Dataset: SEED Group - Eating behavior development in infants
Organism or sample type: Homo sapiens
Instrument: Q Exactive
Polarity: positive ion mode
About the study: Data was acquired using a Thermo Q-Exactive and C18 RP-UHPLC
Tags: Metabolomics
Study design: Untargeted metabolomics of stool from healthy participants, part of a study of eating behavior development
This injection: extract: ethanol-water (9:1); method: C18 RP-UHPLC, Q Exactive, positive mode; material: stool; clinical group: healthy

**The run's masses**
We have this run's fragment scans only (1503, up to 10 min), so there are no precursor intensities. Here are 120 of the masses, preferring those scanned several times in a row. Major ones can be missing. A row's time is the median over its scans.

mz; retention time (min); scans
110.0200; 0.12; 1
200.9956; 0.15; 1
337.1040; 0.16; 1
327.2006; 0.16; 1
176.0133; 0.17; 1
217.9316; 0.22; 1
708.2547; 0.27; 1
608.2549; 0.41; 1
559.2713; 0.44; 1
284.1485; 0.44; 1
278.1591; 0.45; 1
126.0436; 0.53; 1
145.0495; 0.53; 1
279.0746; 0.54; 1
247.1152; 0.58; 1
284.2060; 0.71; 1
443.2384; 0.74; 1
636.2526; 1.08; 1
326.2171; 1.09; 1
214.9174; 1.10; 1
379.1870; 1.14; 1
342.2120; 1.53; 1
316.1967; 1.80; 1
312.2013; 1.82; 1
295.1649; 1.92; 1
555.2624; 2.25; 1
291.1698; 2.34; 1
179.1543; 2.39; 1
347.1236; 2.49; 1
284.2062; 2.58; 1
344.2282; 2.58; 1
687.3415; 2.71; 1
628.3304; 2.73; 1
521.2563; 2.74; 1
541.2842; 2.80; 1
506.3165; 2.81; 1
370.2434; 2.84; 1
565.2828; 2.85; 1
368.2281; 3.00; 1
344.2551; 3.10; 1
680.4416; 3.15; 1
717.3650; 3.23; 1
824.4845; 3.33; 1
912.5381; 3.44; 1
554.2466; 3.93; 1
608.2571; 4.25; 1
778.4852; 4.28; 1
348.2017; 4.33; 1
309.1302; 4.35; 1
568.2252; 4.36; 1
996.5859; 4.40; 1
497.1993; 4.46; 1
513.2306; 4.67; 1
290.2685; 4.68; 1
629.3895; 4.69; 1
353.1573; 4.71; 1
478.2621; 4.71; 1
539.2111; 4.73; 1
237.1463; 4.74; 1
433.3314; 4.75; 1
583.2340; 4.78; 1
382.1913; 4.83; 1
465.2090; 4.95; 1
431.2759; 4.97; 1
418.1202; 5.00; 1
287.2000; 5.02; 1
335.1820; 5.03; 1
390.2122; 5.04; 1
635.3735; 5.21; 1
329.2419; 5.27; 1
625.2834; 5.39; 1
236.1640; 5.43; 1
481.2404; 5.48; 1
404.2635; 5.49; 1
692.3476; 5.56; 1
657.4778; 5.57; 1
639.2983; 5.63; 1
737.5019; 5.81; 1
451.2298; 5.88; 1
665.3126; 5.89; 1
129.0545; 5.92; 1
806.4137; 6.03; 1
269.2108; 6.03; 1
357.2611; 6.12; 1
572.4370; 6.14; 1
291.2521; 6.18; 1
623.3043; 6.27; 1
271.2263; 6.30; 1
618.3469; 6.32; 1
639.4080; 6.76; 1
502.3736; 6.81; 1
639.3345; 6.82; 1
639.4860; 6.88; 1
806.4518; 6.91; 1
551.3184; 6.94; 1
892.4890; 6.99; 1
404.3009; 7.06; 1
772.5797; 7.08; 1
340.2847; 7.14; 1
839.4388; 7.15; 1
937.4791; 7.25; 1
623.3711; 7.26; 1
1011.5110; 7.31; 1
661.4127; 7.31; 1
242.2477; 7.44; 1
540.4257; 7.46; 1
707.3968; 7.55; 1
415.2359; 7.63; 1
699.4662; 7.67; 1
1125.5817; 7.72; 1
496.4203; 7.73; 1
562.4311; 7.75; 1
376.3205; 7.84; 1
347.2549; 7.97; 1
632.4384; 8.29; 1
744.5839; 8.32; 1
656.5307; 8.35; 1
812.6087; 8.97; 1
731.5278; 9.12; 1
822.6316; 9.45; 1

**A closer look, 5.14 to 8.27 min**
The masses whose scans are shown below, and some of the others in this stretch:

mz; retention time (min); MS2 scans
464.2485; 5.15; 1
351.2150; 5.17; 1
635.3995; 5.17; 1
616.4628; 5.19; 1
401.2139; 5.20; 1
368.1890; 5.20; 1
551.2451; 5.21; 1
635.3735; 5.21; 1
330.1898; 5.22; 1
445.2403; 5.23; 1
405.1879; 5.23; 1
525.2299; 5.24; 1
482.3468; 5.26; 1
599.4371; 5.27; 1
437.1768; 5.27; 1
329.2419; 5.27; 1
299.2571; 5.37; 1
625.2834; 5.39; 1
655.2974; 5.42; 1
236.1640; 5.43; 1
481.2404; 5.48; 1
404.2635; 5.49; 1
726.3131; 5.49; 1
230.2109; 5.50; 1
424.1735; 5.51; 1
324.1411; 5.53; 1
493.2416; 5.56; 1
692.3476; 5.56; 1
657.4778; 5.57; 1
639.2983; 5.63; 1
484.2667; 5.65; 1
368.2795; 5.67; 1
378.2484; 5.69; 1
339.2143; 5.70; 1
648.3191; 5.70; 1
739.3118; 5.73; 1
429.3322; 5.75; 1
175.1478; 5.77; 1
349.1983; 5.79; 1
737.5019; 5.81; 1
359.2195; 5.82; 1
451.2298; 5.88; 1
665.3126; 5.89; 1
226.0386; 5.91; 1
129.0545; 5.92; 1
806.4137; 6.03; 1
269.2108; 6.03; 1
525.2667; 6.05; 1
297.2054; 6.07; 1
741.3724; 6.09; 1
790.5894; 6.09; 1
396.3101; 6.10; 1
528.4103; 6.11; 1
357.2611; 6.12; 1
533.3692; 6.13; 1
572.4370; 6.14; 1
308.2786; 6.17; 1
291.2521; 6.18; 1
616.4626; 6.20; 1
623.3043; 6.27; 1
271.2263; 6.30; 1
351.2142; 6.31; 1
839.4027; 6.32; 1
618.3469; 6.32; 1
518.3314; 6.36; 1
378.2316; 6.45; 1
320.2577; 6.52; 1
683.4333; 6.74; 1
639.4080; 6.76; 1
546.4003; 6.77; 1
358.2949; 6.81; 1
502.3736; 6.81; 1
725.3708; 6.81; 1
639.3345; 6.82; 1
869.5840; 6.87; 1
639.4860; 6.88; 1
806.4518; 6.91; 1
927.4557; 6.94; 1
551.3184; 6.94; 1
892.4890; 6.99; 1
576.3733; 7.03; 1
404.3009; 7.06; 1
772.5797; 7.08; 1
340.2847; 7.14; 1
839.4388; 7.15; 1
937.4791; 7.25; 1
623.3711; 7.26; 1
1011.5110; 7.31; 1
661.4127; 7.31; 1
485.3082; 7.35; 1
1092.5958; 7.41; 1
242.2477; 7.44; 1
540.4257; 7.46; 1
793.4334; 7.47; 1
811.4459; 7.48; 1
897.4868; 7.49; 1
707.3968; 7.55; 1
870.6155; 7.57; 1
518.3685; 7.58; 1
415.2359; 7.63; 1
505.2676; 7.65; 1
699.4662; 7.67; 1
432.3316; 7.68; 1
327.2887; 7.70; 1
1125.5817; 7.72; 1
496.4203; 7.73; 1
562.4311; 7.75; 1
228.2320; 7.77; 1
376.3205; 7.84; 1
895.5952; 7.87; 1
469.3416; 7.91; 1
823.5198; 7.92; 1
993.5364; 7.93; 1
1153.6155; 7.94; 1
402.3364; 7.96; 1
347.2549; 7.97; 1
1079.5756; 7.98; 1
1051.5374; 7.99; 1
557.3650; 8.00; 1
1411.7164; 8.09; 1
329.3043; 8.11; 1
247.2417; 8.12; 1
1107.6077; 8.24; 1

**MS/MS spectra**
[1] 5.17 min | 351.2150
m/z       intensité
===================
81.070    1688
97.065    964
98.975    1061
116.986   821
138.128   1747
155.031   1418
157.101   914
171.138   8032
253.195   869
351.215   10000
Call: Tentative composition C20H31O5+. A better scan would help confirm this. Confidence 0.82.
Peaks: 81.070 = C6H9+ | 97.065 = C6H9O+ | 157.101 = C12H13+ | 171.138 = C10H19O2+ | 253.195 = C19H25+ | 351.215 = precursor

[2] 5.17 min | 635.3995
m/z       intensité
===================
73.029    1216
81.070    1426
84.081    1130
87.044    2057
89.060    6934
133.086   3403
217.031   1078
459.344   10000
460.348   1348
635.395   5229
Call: Low-mass fragments fit 89.060 C4H9O2+, 87.044 C4H7O2+, 84.081 C5H10N+, 81.070 C6H9+, 73.029 C3H5O2+. Commonly read as 89.060 (polyethylene glycol unit), though other structures fit.

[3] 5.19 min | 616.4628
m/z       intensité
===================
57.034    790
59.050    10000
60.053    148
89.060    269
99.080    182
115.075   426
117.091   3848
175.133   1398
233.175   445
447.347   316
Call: [M+NH4]+ of C30H62O11, probably PPG (10), CC(O)COC(C)COC(C)COC(C)COC(C)COC(C)COC(C)COC(C)COC(C)COC(C)CO. Confidence 0.81. Likely class: Organooxygen compounds.
Peaks: 57.034 = C3H5O+ | 59.050 = C3H7O+ | 115.075 = C6H11O2+ | 117.091 = C6H13O2+ | 175.133 = C9H19O3+ | 233.175 = C12H25O4+
Ranked candidates for C30H62O11 [M+NH4]+: PPG (10), CC(O)COC(C)COC(C)COC(C)COC(C)COC(C)COC(C)COC(C)COC(C)COC(C)CO: 0.81 | CC(O)COC(C)COC(C)COC(C)COC(C)COCC(C)OCC(C)OCC(C)OCC(C)OCC(C)O: 0.06 | not listed: 0.13

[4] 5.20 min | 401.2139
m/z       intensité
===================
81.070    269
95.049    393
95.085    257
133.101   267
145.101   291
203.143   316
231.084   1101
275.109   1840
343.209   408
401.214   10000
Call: Ion C18H34NaO8+, likely [M+Na]+ of C18H34O8; structure open. Confidence 0.86.
Peaks: 81.070 = C6H9+ | 95.049 = C6H7O+ | 95.085 = C7H11+ | 145.101 = C11H13+ | 203.143 = C14H19O+ | 231.084 = C8H16NaO6+ | 275.109 = C10H20NaO7+ | 343.209 = C16H32NaO6+ loss of C2H2O2 | 401.214 = precursor
Ranked candidates for C18H34O8 [M+Na]+: CCCCCCCC(=O)OCCOCCOCCOCCOCC(=O)O: 0.35 | CCCCC(CC)C(=O)OCCOCCOCCOCCOCC(=O)O: 0.05 | not listed: 0.60

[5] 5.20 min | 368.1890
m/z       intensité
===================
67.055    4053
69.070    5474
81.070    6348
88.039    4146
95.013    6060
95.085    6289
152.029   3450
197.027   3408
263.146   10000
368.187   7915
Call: Tentative composition C19H30NO4S+. Confidence 0.90.
Peaks: 67.055 = C5H7+ | 69.070 = C5H9+ | 81.070 = C6H9+ | 88.039 = C3H6NO2+ | 95.013 = C5H3O2+ | 95.085 = C7H11+ | 152.029 = C8H8OS+• | 197.027 = C9H9O3S+ | 263.146 = C16H23OS+ | 368.187 = precursor

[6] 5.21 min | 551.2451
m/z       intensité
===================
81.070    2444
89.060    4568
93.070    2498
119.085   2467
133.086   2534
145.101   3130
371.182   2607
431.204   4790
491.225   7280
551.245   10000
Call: Mass differences fit C2H4O2 to 491.225, C6H12O6 to 371.182. Low-mass fragments fit 145.101 C11H13+, 119.085 C9H11+, 93.070 C7H9+, 89.060 C4H9O2+, 81.070 C6H9+. Commonly read as 89.060 (polyethylene glycol unit), though other structures fit. Tentative formulas, best first: C23H39N2O13+ 0.16.

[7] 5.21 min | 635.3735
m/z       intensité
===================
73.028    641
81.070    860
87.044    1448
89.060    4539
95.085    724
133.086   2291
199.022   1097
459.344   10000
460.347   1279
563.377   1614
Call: Ion C33H56NaO10+, likely [M+Na]+ of C33H56O10; structure open. Confidence 0.87. Likely class: Steroids and steroid derivatives.
Peaks: 73.028 = C3H5O2+ | 81.070 = C6H9+ | 87.044 = C4H7O2+ | 89.060 = C4H9O2+ | 95.085 = C7H11+ | 199.022 = C6H8NaO6+ | 459.344 = C27H48NaO4+

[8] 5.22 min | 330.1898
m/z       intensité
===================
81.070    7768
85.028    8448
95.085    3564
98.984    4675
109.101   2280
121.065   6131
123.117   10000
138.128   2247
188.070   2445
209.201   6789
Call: Ion C16H28NO6+, likely [M+H]+ of C16H27NO6; structure open. A better scan would help confirm this. Confidence 0.84.
Peaks: 81.070 = C6H9+ | 85.028 = C4H5O2+ | 95.085 = C7H11+ | 109.101 = C8H13+ | 121.065 = C8H9O+ | 123.117 = C9H15+ | 138.128 = C9H16N+

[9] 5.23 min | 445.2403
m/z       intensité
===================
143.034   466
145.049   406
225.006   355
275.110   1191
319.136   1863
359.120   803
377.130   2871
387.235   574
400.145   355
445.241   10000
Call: Composition C20H38NaO9+; not identified further. Confidence 0.99.
Peaks: 143.034 = C6H7O4+ | 145.049 = C6H9O4+ | 275.110 = C10H20NaO7+ | 319.136 = C12H24NaO8+ | 387.235 = C18H36NaO7+ loss of C2H2O2 | 445.241 = precursor

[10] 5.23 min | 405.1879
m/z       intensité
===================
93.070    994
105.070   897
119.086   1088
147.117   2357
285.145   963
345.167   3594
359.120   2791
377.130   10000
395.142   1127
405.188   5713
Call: Ion C20H30NaO7+, likely [M+Na]+ of C20H30O7; structure open.

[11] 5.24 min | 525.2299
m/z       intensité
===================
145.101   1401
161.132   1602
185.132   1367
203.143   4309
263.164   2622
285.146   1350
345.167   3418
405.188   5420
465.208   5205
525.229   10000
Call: Ion C24H38NaO11+, likely [M+Na]+ of C24H38O11; structure open. Confidence 0.75.
Peaks: 145.101 = C11H13+ | 161.132 = C12H17+ | 185.132 = C14H17+ | 203.143 = C14H19O+ | 263.164 = C16H23O3+ | 285.146 = C16H22NaO3+ | 345.167 = C18H26NaO5+ | 405.188 = C20H30NaO7+ | 465.208 = C22H34NaO9+ loss of C2H4O2 | 525.229 = precursor

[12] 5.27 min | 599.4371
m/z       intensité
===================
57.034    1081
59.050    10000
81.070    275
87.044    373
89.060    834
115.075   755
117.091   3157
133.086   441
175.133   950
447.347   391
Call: Comes out with scan 3, and together they fit one molecule, C30H62O11, as [M+NH4]+ there and [M+H]+ here. Without that clue: Tentatively CC(O)COC(C)COC(C)COC(C)COC(C)COCC(C)OCC(C)OCC(C)OCC(C)OCC(C)O or a related isomer (C30H62O11, [M+H]+). Confidence 0.52. Likely class: Organooxygen compounds.
Peaks: 57.034 = C3H5O+ | 59.050 = C3H7O+ | 89.060 = C4H9O2+ | 115.075 = C6H11O2+ | 117.091 = C6H13O2+ | 175.133 = C9H19O3+

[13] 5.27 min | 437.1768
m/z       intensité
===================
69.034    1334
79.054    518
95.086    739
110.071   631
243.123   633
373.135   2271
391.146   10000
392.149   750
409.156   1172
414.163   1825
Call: Low-mass fragments fit 95.086 C7H11+, 79.054 C6H7+, 69.034 C4H5O+.

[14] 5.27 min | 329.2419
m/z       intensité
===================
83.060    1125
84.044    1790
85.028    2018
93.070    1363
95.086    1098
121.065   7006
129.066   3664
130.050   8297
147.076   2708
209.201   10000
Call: Tentatively 5-amino-2-(dodecanoylamino)-5-oxopentanoic acid, CCCCCCCCCCCC(=O)NC(CCC(N)=O)C(=O)O or a related isomer (C17H32N2O4, [M+H]+). Confidence 0.58. Likely class: Carboxylic acids and derivatives.
Peaks: 83.060 = C4H7N2+ | 84.044 = C4H6NO+ | 85.028 = C4H5O2+ | 93.070 = C7H9+ | 95.086 = C7H11+ | 121.065 = C8H9O+ | 129.066 = C5H9N2O2+ | 130.050 = C5H8NO3+ | 147.076 = C5H11N2O3+ | 209.201 = C13H25N2+
Ranked candidates for C17H32N2O4 [M+H]+: 5-amino-2-(dodecanoylamino)-5-oxopentanoic acid, CCCCCCCCCCCC(=O)NC(CCC(N)=O)C(=O)O: 0.45 | not listed: 0.55

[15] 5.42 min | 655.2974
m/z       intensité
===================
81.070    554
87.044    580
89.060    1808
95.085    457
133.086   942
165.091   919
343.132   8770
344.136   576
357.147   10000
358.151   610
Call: Low-mass fragments fit 89.060 C4H9O2+, 87.044 C4H7O2+, 81.070 C6H9+. Commonly read as 89.060 (polyethylene glycol unit), though other structures fit.

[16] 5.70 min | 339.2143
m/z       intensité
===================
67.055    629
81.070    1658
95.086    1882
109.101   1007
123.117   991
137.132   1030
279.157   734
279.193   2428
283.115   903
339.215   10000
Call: Ion C17H32NaO5+, likely [M+Na]+ of C17H32O5; structure open. Confidence 0.97.
Peaks: 67.055 = C5H7+ | 81.070 = C6H9+ | 95.086 = C7H11+ | 109.101 = C8H13+ | 123.117 = C9H15+ | 137.132 = C10H17+ | 279.157 = C14H24NaO4+ loss of C3H8O | 279.193 = C15H28NaO3+ loss of C2H4O2 | 339.215 = precursor

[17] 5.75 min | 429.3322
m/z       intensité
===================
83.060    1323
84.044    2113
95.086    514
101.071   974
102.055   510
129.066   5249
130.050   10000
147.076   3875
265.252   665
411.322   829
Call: Ion C23H45N2O5+, likely [M+H]+ of C23H44N2O5; structure open. Confidence 0.99. Likely class: Carboxylic acids and derivatives.
Peaks: 83.060 = C4H7N2+ | 84.044 = C4H6NO+ | 95.086 = C7H11+ | 101.071 = C4H9N2O+ | 102.055 = C4H8NO2+ | 129.066 = C5H9N2O2+ | 130.050 = C5H8NO3+ | 147.076 = C5H11N2O3+ | 265.252 = C18H33O+ | 411.322 = C23H43N2O4+ loss of H2O

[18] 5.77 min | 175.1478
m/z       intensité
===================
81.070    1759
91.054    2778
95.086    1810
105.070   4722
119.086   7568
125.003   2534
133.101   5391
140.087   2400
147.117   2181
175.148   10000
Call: Composition C13H19+; not identified further. Confidence 1.00.
Peaks: 81.070 = C6H9+ loss of C7H10 | 91.054 = C7H7+ loss of C6H12 | 95.086 = C7H11+ loss of C6H8 | 105.070 = C8H9+ loss of C5H10 | 119.086 = C9H11+ loss of C4H8 | 147.117 = C11H15+ loss of C2H4 | 175.148 = precursor

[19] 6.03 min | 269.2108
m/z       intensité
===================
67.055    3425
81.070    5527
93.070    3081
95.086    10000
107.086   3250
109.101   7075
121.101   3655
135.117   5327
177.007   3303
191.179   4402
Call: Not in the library, but it fragments like FA 14:1 offset by +42.0106 = +C2H2O. Likely C16H28O3, observed as [M+H]+. The scaffold is a hypothesis.
Peaks: 67.055 = C5H7+ | 81.070 = C6H9+ | 93.070 = C7H9+ | 95.086 = C7H11+ | 107.086 = C8H11+ | 109.101 = C8H13+ | 135.117 = C10H15+ | 191.179 = C14H23+ loss of C2H6O3

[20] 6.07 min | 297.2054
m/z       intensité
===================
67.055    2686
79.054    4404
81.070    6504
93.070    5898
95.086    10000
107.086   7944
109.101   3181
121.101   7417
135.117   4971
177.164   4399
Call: Formula only (level 4): ion C17H29O4+; adduct uncertain.
Peaks: 67.055 = C5H7+ | 79.054 = C6H7+ | 81.070 = C6H9+ | 93.070 = C7H9+ | 95.086 = C7H11+ | 107.086 = C8H11+ | 109.101 = C8H13+ | 135.117 = C10H15+ | 177.164 = C13H21+

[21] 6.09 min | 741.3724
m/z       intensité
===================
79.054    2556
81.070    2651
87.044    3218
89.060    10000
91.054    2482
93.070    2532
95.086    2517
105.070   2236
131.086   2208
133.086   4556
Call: Formula C30H60O20 ([M+H]+), rings plus double bonds: 1. No structure assigned.
Peaks: 79.054 = C6H7+ | 81.070 = C6H9+ | 87.044 = C4H7O2+ | 89.060 = C4H9O2+ | 91.054 = C7H7+ | 93.070 = C7H9+ | 95.086 = C7H11+ | 105.070 = C8H9+ | 131.086 = C10H11+

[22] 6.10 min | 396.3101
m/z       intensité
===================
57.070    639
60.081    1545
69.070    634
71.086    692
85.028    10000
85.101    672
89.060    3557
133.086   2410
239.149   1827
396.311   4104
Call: Level 3: related to CAR 18:2, with -C2H4 (-28.0313 Da). Formula C23H41NO4, [M+H]+. The scaffold is a hypothesis.
Peaks: 57.070 = C4H9+ | 60.081 = C3H10N+ | 69.070 = C5H9+ | 85.028 = C4H5O2+ | 396.311 = precursor

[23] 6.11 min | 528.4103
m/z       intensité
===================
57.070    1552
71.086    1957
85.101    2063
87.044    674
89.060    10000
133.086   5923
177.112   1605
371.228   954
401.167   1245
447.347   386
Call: Tentatively CCCCCCCCCCOCCOCCOCCOCCOCCOCCOCCOCCO or a related isomer (C26H54O9, [M+NH4]+). Confidence 0.70. Likely class: Organooxygen compounds.
Peaks: 57.070 = C4H9+ | 71.086 = C5H11+ | 85.101 = C6H13+ | 87.044 = C4H7O2+ | 89.060 = C4H9O2+ | 177.112 = C8H17O4+ | 371.228 = C16H35O9+

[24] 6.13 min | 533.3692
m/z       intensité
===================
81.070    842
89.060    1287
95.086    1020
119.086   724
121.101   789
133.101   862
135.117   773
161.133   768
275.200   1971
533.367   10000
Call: Elutes with scan 23, and the two masses fit one molecule, C26H54O9, as [M+NH4]+ there and [M+Na]+ here. From this scan alone: Low-mass fragments fit 161.133 C12H17+, 135.117 C10H15+, 119.086 C9H11+, 95.086 C7H11+, 89.060 C4H9O2+, 81.070 C6H9+. Commonly read as 89.060 (polyethylene glycol unit), though other structures fit.

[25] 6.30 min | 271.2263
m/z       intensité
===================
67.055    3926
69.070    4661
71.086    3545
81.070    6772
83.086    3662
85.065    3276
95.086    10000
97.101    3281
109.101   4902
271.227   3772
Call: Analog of FA 18:2;O; mass difference -26.0157, -C2H2. Likely C16H30O3, observed as [M+H]+. Most simply C2H2 fewer, position undetermined. The scaffold is a hypothesis.
Peaks: 67.055 = C5H7+ | 69.070 = C5H9+ | 71.086 = C5H11+ | 81.070 = C6H9+ | 83.086 = C6H11+ | 85.065 = C5H9O+ | 95.086 = C7H11+ | 97.101 = C7H13+ | 109.101 = C8H13+ | 271.227 = precursor

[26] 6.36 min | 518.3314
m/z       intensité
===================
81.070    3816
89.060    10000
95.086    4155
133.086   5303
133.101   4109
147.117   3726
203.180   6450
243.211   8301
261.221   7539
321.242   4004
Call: Ion C26H48NO9+, likely [M+NH4]+ of C26H44O9; structure open. Confidence 0.93.
Peaks: 81.070 = C6H9+ | 89.060 = C4H9O2+ | 95.086 = C7H11+ | 147.117 = C11H15+ | 203.180 = C15H23+ | 243.211 = C18H27+ | 261.221 = C18H29O+ | 321.242 = C20H33O3+

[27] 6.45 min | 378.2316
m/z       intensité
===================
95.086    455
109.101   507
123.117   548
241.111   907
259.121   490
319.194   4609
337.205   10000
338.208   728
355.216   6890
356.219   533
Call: Low-mass fragments fit 123.117 C9H15+, 109.101 C8H13+.

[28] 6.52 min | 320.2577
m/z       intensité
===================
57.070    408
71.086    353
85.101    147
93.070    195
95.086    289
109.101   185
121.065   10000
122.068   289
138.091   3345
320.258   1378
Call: Level 2: C20H33NO2 | [M+H]+ | CCCCCCCCCCCC(=O)NCCc1ccc(O)cc1 The spectrum does not place double bonds or branches.
Peaks: 57.070 = C4H9+ | 71.086 = C5H11+ | 85.101 = C6H13+ | 93.070 = C7H9+ | 95.086 = C7H11+ | 109.101 = C8H13+ | 121.065 = C8H9O+ | 138.091 = C8H12NO+ | 320.258 = precursor

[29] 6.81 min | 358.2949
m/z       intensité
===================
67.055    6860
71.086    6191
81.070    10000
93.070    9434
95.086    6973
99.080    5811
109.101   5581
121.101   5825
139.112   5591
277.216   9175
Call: Tentative composition C20H40NO4+. Confidence 0.72.
Peaks: 67.055 = C5H7+ | 71.086 = C5H11+ | 81.070 = C6H9+ | 93.070 = C7H9+ | 95.086 = C7H11+ | 99.080 = C6H11O+ | 109.101 = C8H13+ | 139.112 = C9H15O+ | 277.216 = C18H29O2+

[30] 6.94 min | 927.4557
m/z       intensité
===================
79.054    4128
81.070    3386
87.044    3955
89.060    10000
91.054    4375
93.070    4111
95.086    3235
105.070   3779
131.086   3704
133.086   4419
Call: Low-mass fragments fit 131.086 C10H11+, 105.070 C8H9+, 95.086 C7H11+, 93.070 C7H9+, 91.054 C7H7+, 89.060 C4H9O2+, 87.044 C4H7O2+, 81.070 C6H9+, 79.054 C6H7+. Commonly read as 91.054 (benzyl or tropylium), 89.060 (polyethylene glycol unit), though other structures fit.

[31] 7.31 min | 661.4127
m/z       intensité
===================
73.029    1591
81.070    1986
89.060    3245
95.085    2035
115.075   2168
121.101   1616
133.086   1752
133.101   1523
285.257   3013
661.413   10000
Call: Ion C32H62NaO12+, likely [M+Na]+ of C32H62O12; structure open. This ion alone may not settle the call. Confidence 0.91.
Peaks: 73.029 = C3H5O2+ | 81.070 = C6H9+ | 89.060 = C4H9O2+ | 95.085 = C7H11+ | 115.075 = C6H11O2+ | 285.257 = C21H33+ | 661.413 = precursor

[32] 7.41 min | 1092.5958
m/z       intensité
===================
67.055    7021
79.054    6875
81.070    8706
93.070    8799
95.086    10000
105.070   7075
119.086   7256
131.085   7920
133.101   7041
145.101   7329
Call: Tentative composition C53H90NO22+. Confidence 0.55.
Peaks: 67.055 = C5H7+ | 79.054 = C6H7+ | 81.070 = C6H9+ | 93.070 = C7H9+ | 95.086 = C7H11+ | 105.070 = C8H9+ | 119.086 = C9H11+ | 131.085 = C10H11+ | 145.101 = C11H13+

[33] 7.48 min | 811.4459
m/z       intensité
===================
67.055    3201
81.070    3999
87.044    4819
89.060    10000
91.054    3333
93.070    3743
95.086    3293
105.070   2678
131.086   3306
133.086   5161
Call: Level 4: C42H66O15 | [M+H]+.
Peaks: 67.055 = C5H7+ | 81.070 = C6H9+ | 87.044 = C4H7O2+ | 89.060 = C4H9O2+ | 91.054 = C7H7+ | 93.070 = C7H9+ | 95.086 = C7H11+ | 105.070 = C8H9+ | 131.086 = C10H11+

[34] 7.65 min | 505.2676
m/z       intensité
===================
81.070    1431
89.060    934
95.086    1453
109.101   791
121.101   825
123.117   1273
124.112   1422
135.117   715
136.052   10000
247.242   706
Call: Tentative composition C25H37N4O7+. This spectrum alone may not be enough to confirm it. Confidence 0.61.
Peaks: 81.070 = C6H9+ | 95.086 = C7H11+ | 109.101 = C8H13+ | 123.117 = C9H15+ | 124.112 = C8H14N+ | 135.117 = C10H15+ | 136.052 = C8H8O2+• | 247.242 = C18H31+
Ranked candidates for C25H36N4O7 [M+H]+: CCC(C)C(N)C(=O)NC(Cc1ccccc1)C(=O)NC(CCC(=O)O)C(=O)N1CCCC1C(=O)O (in silico): 0.10 | not listed: 0.90

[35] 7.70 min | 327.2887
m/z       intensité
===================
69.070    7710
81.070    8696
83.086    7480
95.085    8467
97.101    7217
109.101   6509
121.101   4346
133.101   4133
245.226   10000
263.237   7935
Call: Ion C20H39O3+, likely [M+H]+ of C20H38O3; structure open. Confidence 0.90.
Peaks: 69.070 = C5H9+ | 81.070 = C6H9+ | 83.086 = C6H11+ | 95.085 = C7H11+ | 97.101 = C7H13+ | 109.101 = C8H13+ | 245.226 = C18H29+ | 263.237 = C18H31O+
Ranked candidates for C20H38O3 [M+H]+: ethyl 8-(3-octyloxiran-2-yl)octanoate, CCCCCCCCC1OC1CCCCCCCC(=O)OCC: 0.14 | not listed: 0.86

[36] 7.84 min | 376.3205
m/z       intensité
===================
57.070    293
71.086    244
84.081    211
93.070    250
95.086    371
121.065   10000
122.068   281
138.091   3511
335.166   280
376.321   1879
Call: [M+H]+ of C24H41NO2; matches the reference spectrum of CCCCCCCCCCCCCCCC(=O)NCCc1ccc(O)cc1. The spectrum does not place double bonds or branches.
Peaks: 57.070 = C4H9+ | 71.086 = C5H11+ | 93.070 = C7H9+ | 95.086 = C7H11+ | 121.065 = C8H9O+ | 138.091 = C8H12NO+ | 376.321 = precursor

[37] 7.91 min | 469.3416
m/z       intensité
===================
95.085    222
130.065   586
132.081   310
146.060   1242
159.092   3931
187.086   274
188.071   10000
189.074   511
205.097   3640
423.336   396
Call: Ion C29H45N2O3+, likely [M+H]+ of C29H44N2O3; structure open. Confidence 0.99.
Peaks: 130.065 = C9H8N+ | 146.060 = C9H8NO+ | 159.092 = C10H11N2+ | 188.071 = C11H10NO2+ | 205.097 = C11H13N2O2+

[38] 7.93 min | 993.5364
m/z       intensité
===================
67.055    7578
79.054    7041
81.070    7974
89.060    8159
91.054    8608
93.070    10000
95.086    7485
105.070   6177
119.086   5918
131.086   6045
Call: C52H81O18+ fits the precursor's mass; [M+H]+ of C52H80O18. Structure not assigned.
Peaks: 67.055 = C5H7+ | 79.054 = C6H7+ | 81.070 = C6H9+ | 89.060 = C4H9O2+ | 91.054 = C7H7+ | 93.070 = C7H9+ | 95.086 = C7H11+ | 105.070 = C8H9+ | 119.086 = C9H11+ | 131.086 = C10H11+

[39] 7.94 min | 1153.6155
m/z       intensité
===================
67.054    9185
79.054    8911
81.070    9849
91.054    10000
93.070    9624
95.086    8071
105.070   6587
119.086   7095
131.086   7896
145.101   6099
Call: Formula C59H92O22 ([M+H]+), rings plus double bonds: 14. No structure assigned.
Peaks: 67.054 = C5H7+ | 79.054 = C6H7+ | 81.070 = C6H9+ | 91.054 = C7H7+ | 93.070 = C7H9+ | 95.086 = C7H11+ | 105.070 = C8H9+ | 119.086 = C9H11+ | 131.086 = C10H11+ | 145.101 = C11H13+

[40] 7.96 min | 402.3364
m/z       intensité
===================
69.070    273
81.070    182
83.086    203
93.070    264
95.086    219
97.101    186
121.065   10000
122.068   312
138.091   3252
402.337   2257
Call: Ion C26H44NO2+, likely [M+H]+ of C26H43NO2; structure open. Confidence 0.94.
Peaks: 121.065 = C8H9O+ | 138.091 = C8H12NO+ | 402.337 = precursor

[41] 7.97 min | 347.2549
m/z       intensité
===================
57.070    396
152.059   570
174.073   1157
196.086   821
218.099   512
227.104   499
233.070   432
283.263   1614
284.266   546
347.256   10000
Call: Composition C20H36NaO3+; not identified further. This ion alone may not settle the call.

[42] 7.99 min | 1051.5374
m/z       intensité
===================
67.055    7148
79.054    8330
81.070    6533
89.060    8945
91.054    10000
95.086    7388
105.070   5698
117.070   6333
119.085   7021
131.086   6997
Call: Low-mass fragments fit 131.086 C10H11+, 119.085 C9H11+, 117.070 C9H9+, 105.070 C8H9+, 95.086 C7H11+, 91.054 C7H7+, 89.060 C4H9O2+, 81.070 C6H9+, 79.054 C6H7+, 67.055 C5H7+. Commonly read as 91.054 (benzyl or tropylium), 89.060 (polyethylene glycol unit), though other structures fit.

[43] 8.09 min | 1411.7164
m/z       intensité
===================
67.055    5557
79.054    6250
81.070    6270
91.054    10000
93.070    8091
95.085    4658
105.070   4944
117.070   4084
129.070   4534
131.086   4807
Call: Low-mass fragments fit 131.086 C10H11+, 129.070 C10H9+, 117.070 C9H9+, 105.070 C8H9+, 95.085 C7H11+, 93.070 C7H9+, 91.054 C7H7+, 81.070 C6H9+, 79.054 C6H7+, 67.055 C5H7+. Commonly read as 91.054 (benzyl or tropylium), though other structures fit.

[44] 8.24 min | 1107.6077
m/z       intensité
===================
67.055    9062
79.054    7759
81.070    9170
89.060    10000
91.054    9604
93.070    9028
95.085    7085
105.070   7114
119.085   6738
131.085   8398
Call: Low-mass fragments fit 131.085 C10H11+, 119.085 C9H11+, 105.070 C8H9+, 95.085 C7H11+, 93.070 C7H9+, 91.054 C7H7+, 89.060 C4H9O2+, 81.070 C6H9+, 79.054 C6H7+, 67.055 C5H7+. Commonly read as 91.054 (benzyl or tropylium), 89.060 (polyethylene glycol unit), though other structures fit.

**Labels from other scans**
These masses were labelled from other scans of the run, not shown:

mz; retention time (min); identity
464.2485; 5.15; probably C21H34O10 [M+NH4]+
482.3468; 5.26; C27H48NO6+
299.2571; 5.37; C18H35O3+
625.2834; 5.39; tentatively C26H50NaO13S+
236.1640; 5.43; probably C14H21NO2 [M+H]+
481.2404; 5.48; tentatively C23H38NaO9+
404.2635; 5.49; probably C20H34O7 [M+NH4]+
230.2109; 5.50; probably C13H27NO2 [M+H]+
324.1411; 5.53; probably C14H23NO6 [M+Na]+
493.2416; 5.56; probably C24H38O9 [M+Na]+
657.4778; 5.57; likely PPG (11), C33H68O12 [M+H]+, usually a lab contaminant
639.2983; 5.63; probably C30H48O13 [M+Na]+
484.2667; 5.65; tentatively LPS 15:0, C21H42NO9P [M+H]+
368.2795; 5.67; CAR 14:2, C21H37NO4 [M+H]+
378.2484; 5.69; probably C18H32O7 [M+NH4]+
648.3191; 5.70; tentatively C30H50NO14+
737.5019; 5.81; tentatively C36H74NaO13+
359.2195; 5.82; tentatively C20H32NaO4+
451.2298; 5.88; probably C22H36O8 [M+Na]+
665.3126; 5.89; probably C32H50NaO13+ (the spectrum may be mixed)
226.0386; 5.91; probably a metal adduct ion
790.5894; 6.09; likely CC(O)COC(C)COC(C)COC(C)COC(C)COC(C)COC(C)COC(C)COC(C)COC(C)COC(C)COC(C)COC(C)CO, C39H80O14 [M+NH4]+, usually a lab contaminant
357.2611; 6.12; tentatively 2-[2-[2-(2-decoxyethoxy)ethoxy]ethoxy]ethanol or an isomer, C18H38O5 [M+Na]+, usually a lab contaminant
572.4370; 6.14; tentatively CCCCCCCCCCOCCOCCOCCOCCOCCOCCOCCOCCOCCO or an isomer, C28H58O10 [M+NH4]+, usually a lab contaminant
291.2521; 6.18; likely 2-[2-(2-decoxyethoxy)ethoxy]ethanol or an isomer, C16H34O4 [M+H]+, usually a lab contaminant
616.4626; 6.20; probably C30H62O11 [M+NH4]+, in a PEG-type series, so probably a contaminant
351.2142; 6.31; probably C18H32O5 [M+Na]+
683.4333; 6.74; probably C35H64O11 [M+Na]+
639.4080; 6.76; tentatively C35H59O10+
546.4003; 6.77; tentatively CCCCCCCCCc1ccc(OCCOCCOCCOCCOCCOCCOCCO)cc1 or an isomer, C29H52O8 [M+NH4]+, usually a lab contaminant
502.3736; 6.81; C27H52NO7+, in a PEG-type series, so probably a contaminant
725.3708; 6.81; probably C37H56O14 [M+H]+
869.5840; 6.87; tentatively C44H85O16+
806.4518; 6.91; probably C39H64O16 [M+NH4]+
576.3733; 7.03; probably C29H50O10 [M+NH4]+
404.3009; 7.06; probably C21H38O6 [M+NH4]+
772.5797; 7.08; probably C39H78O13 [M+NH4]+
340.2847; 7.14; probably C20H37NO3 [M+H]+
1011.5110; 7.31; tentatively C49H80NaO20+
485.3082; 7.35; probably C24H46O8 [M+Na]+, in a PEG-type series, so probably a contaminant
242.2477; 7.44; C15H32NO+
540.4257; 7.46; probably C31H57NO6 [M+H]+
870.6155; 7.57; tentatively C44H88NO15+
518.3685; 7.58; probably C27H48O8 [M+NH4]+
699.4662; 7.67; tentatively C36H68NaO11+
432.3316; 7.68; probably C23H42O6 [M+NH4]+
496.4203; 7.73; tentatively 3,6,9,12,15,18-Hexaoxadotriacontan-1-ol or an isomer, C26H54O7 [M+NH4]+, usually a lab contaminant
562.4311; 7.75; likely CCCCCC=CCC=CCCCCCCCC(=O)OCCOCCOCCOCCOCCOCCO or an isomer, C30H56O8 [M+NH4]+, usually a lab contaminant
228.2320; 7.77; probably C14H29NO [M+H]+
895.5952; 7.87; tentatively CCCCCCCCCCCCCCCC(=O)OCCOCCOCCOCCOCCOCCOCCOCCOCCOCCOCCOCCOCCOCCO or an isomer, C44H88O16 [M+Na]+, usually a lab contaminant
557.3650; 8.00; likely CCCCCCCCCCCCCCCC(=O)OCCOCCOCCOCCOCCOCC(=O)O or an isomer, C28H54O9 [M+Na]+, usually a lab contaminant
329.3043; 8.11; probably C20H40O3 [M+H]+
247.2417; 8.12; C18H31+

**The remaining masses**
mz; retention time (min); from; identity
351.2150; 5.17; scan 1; tentatively C20H31O5+
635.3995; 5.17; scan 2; not assigned
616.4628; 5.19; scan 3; likely PPG (10), C30H62O11 [M+NH4]+, usually a lab contaminant
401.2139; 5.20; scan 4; probably C18H34O8 [M+Na]+
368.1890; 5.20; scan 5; tentatively C19H30NO4S+
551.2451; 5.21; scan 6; not assigned
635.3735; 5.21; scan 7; probably C33H56O10 [M+Na]+
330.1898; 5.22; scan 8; probably C16H27NO6 [M+H]+
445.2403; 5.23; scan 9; C20H38NaO9+
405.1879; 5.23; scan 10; probably C20H30O7 [M+Na]+
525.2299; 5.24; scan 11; probably C24H38O11 [M+Na]+
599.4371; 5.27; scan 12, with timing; tentatively CC(O)COC(C)COC(C)COC(C)COC(C)COCC(C)OCC(C)OCC(C)OCC(C)OCC(C)O or an isomer, C30H62O11 [M+H]+, usually a lab contaminant, though it may just be [M+H]+ of the molecule that gives 616.4628 (likely PPG (10)), usually a lab contaminant
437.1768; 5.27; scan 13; not assigned
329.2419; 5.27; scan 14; tentatively 5-amino-2-(dodecanoylamino)-5-oxopentanoic acid or an isomer, C17H32N2O4 [M+H]+
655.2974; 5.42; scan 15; not assigned
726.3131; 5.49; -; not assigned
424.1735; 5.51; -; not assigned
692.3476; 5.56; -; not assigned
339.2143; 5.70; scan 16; probably C17H32O5 [M+Na]+
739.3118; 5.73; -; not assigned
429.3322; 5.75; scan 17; probably C23H44N2O5 [M+H]+
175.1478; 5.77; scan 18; C13H19+
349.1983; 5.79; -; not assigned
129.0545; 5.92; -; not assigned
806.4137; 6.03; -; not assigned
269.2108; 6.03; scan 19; probably C16H28O3 [M+H]+
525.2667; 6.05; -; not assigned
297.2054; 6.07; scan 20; C17H29O4+
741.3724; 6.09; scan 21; probably C30H60O20 [M+H]+
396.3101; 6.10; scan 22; probably C23H41NO4 [M+H]+
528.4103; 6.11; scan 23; tentatively CCCCCCCCCCOCCOCCOCCOCCOCCOCCOCCOCCO or an isomer, C26H54O9 [M+NH4]+, usually a lab contaminant
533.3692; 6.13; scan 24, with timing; probably [M+Na]+ of the molecule that gives 528.4103 (tentatively CCCCCCCCCCOCCOCCOCCOCCOCCOCCOCCOCCO or an isomer), usually a lab contaminant
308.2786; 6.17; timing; probably [M+NH4]+ of the molecule that gives 291.2521 (likely 2-[2-(2-decoxyethoxy)ethoxy]ethanol or an isomer), usually a lab contaminant
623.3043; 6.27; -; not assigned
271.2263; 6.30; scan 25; probably C16H30O3 [M+H]+
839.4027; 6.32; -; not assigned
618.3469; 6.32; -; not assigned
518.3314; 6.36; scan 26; probably C26H44O9 [M+NH4]+
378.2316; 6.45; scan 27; not assigned
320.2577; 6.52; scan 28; putatively CCCCCCCCCCCC(=O)NCCc1ccc(O)cc1 or an isomer, C20H33NO2 [M+H]+
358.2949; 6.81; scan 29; tentatively C20H40NO4+
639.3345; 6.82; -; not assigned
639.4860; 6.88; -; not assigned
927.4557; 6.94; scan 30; not assigned
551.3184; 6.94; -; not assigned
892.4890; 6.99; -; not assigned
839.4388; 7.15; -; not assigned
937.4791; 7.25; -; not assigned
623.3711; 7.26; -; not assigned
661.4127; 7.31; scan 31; probably C32H62O12 [M+Na]+, in a PEG-type series, so probably a contaminant
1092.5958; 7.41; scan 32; tentatively C53H90NO22+
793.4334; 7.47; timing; probably [M+H-H2O]+ of the molecule that gives 811.4459 (C42H66O15)
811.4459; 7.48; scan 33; probably C42H66O15 [M+H]+
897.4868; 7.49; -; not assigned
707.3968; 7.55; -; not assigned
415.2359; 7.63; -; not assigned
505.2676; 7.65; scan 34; tentatively C25H37N4O7+
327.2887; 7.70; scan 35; probably C20H38O3 [M+H]+
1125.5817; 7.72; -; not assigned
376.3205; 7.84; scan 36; putatively CCCCCCCCCCCCCCCC(=O)NCCc1ccc(O)cc1 or an isomer, C24H41NO2 [M+H]+
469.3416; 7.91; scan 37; probably C29H44N2O3 [M+H]+
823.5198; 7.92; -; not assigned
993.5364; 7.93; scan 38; probably C52H80O18 [M+H]+
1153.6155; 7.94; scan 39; probably C59H92O22 [M+H]+
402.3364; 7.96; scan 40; probably C26H43NO2 [M+H]+
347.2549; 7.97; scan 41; probably C20H36NaO3+
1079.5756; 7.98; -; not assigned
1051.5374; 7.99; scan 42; not assigned
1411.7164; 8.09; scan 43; not assigned
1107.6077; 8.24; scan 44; not assigned

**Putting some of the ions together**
- At 6.11 min, 2 masses probably come from one molecule, tentatively CCCCCCCCCCOCCOCCOCCOCCOCCOCCOCCOCCO or an isomer (C26H54O9), usually a lab contaminant: 528.4103 [M+NH4]+ and 533.3692 [M+Na]+.
- At 6.18 min, 2 masses probably come from one molecule, likely 2-[2-(2-decoxyethoxy)ethoxy]ethanol or an isomer (C16H34O4), usually a lab contaminant: 291.2521 [M+H]+ and 308.2786 [M+NH4]+.
- At 7.48 min, 2 masses probably come from one molecule, C42H66O15: 811.4459 [M+H]+ and 793.4334 [M+H-H2O]+.